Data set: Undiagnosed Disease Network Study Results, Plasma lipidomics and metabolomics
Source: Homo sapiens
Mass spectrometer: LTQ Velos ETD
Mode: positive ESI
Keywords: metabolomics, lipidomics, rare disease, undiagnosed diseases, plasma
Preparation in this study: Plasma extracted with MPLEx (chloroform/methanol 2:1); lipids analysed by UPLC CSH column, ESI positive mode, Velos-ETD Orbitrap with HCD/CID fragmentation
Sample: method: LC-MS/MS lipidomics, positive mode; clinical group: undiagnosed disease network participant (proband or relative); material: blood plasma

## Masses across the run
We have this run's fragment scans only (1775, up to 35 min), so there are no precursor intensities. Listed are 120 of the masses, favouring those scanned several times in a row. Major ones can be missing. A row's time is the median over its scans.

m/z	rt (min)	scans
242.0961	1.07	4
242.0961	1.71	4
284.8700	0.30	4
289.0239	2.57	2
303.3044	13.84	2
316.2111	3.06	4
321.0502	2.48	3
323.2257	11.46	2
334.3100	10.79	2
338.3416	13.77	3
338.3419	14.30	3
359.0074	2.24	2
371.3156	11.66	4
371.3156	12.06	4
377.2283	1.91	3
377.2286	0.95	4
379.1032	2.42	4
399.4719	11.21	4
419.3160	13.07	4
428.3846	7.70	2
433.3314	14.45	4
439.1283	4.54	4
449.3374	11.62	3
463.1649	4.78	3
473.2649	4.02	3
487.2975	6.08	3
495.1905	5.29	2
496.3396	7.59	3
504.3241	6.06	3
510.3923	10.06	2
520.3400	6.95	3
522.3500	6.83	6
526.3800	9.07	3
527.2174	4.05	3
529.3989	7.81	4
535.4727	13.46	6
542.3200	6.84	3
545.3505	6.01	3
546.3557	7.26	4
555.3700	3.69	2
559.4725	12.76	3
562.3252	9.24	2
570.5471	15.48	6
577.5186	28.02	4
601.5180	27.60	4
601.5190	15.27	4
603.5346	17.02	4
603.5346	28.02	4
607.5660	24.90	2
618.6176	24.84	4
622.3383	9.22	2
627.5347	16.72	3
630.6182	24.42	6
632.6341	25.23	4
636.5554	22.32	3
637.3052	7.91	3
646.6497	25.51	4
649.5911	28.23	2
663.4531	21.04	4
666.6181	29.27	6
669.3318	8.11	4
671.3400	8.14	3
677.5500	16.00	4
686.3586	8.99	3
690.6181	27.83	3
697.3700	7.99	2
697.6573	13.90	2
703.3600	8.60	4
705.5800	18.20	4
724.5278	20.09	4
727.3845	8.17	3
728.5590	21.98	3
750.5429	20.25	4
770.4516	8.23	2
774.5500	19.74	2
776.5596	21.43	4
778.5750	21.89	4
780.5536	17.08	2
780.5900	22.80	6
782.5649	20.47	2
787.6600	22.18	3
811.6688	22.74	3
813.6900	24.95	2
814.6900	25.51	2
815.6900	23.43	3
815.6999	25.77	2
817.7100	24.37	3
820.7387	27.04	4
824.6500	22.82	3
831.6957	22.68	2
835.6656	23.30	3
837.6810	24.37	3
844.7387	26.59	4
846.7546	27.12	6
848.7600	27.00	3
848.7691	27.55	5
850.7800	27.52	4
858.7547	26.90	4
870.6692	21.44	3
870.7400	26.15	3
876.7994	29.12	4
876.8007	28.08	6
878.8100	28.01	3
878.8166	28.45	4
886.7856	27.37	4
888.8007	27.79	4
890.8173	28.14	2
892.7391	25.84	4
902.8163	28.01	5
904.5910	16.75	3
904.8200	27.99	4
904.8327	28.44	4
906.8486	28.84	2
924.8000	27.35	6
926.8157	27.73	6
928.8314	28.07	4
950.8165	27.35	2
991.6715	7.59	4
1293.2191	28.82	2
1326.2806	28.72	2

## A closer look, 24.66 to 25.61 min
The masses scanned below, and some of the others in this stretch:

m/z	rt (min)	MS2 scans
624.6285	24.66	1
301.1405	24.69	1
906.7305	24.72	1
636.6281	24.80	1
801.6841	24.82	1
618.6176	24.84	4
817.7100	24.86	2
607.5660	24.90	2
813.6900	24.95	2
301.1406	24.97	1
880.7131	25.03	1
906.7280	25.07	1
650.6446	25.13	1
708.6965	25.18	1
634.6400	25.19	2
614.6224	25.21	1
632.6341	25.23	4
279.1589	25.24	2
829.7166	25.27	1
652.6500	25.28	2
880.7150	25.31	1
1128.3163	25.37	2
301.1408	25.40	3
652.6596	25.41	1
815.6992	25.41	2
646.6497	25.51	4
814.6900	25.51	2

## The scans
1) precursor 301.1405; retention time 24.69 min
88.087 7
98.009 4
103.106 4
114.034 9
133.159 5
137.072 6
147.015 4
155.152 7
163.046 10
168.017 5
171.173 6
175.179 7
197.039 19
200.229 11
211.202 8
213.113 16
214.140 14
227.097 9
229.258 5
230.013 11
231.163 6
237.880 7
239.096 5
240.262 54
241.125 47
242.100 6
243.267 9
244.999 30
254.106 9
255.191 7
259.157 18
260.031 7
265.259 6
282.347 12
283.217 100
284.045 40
Composition C16H22NaO4+; not identified further. This ion alone may not settle the call. Much of the strong signal is not assigned to this ion.

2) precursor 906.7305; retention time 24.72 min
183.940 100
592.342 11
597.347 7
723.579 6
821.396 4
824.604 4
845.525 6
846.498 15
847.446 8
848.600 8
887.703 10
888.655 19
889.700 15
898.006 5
Ion formula probably C54H101NO7P+. This scan alone may not settle the call.

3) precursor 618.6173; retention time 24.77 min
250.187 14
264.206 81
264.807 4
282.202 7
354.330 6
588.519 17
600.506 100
Composition C41H80NO2+; not identified further. This scan alone may not settle the call. Much of the strong signal is not assigned to this ion.

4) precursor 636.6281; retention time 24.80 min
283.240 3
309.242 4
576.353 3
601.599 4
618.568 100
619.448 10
Ion formula probably C41H82NO3+. This scan alone may not settle the call. Much of the strong signal is not assigned to this ion.

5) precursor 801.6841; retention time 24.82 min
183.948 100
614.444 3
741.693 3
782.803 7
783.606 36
Ion formula probably C46H94N2O6P+. This scan alone may not settle the call. Much of the strong signal is not assigned to this ion.

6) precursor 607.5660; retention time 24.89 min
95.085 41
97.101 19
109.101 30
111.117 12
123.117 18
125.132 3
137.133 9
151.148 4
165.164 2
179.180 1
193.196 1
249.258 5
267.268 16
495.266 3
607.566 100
Composition C39H75O4+; not identified further. Class: Glycerolipids.
Annotated peaks:
- m/z 95.085 C7H11+
- m/z 97.101 C7H13+
- m/z 109.101 C8H13+
- m/z 111.117 C8H15+
- m/z 123.117 C9H15+
- m/z 125.132 C9H17+
- m/z 137.133 C10H17+
- m/z 151.148 C11H19+
- m/z 165.164 C12H21+
- m/z 249.258 C18H33+
- m/z 267.268 C18H35O+
- m/z 607.566 C39H75O4+ precursor

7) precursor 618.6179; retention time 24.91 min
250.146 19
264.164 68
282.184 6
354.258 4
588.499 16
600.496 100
Composition C41H80NO2+; not identified further. This scan alone may not settle the call. Much of the strong signal is not assigned to this ion.

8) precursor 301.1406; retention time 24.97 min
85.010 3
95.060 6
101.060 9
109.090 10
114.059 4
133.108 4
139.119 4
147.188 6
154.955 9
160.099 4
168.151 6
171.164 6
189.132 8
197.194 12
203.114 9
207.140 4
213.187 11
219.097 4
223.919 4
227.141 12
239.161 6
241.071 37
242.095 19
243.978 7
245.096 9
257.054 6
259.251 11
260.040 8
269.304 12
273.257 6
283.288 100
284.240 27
Composition C16H22NaO4+; not identified further. This ion alone may not settle the call. Much of the strong signal is not assigned to this ion.

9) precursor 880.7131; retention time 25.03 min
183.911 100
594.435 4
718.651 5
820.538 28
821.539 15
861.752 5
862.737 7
Ion formula probably C52H99NO7P+. This scan alone may not settle the call. Much of the strong signal is not assigned to this ion.

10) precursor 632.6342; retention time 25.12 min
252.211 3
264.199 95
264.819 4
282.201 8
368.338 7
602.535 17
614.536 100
Composition C42H82NO2+; not identified further. This scan alone may not settle the call. Much of the strong signal is not assigned to this ion.

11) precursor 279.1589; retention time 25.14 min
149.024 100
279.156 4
[M+H]+ of C16H22O4; a weak lead is Dibutyl phthalate, CCCCOC(=O)c1ccccc1C(=O)OCCCC or something close to it.
Annotated peaks:
- m/z 149.024 C8H5O3+ (loss of C8H18O)
- m/z 279.156 C16H23O4+ precursor

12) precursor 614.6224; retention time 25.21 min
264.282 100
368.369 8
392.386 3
Ion formula probably C42H80NO+. This ion alone may not settle the call.

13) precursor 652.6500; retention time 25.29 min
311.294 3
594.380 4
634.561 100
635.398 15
Ion formula probably C42H84NO3+. What was isolated is the M+2 isotope of that ion.

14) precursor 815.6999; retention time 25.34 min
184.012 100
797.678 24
Ion formula probably C47H96N2O6P+. This scan alone may not settle the call.

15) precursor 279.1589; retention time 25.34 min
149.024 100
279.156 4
C16H23O4+; most likely C16H22O4 as [M+H]+. No structure assigned.
Annotated peaks:
- m/z 149.024 C8H5O3+ (loss of C8H18O)

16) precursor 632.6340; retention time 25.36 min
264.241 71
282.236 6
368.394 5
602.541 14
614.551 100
Composition C42H82NO2+; not identified further. This scan alone may not settle the call. Much of the strong signal is not assigned to this ion.

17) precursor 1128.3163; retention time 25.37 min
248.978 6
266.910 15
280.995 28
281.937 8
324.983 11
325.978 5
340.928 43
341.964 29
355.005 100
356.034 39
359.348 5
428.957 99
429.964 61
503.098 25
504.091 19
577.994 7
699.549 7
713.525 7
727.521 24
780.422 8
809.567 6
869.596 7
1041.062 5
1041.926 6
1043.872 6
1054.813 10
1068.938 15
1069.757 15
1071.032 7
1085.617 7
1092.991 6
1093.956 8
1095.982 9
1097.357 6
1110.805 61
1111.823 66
Reads as siloxane background ion. This scan alone may not settle the call.

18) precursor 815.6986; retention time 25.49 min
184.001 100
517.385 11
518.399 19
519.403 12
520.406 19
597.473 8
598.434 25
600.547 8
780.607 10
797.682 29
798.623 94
Tentatively the lipid SM 42:1;O2 (C47H95N2O6P, [M+H]+).

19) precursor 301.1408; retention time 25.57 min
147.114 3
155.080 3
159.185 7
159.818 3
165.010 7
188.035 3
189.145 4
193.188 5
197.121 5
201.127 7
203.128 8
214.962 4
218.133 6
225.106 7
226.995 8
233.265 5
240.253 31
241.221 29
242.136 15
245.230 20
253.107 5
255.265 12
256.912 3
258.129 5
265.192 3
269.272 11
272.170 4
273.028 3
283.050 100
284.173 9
Ion formula probably C16H22NaO4+. This scan alone may not settle the call. Much of the strong signal is not assigned to this ion.

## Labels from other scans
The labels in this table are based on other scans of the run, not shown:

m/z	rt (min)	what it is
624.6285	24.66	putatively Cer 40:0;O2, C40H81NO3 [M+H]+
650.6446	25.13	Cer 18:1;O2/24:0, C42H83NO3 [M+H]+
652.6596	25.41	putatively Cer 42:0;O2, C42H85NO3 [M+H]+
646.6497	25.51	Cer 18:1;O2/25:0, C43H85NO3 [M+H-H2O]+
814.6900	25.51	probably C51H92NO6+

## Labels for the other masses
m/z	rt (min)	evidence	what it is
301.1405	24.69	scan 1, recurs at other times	probably C16H22NaO4+ (the spectrum may be mixed) (perhaps background, or a peak's tail)
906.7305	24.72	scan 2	tentatively C54H101NO7P+
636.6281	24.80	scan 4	tentatively C41H82NO3+ (the spectrum may be mixed)
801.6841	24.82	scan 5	tentatively C46H94N2O6P+ (the spectrum may be mixed)
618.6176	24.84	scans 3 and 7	probably C41H80NO2+ (the spectrum may be mixed)
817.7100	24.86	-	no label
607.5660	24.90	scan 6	C39H75O4+
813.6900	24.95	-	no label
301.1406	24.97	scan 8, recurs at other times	probably C16H22NaO4+ (the spectrum may be mixed) (perhaps background, or a peak's tail)
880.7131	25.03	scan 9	tentatively C52H99NO7P+ (the spectrum may be mixed)
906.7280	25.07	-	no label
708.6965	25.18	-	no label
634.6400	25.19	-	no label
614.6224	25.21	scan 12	tentatively C42H80NO+
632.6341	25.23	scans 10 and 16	probably C42H82NO2+ (the spectrum may be mixed)
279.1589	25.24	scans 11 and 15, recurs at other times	tentatively Dibutyl phthalate or an isomer, C16H22O4 [M+H]+, usually a lab contaminant (perhaps background, or a peak's tail)
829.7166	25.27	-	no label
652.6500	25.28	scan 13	perhaps an isotope peak of C42H84NO3+
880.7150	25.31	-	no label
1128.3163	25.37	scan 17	probably a siloxane background ion
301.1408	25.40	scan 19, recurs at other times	tentatively C16H22NaO4+ (the spectrum may be mixed) (perhaps background, or a peak's tail)
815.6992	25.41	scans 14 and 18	tentatively SM 42:1;O2, C47H95N2O6P [M+H]+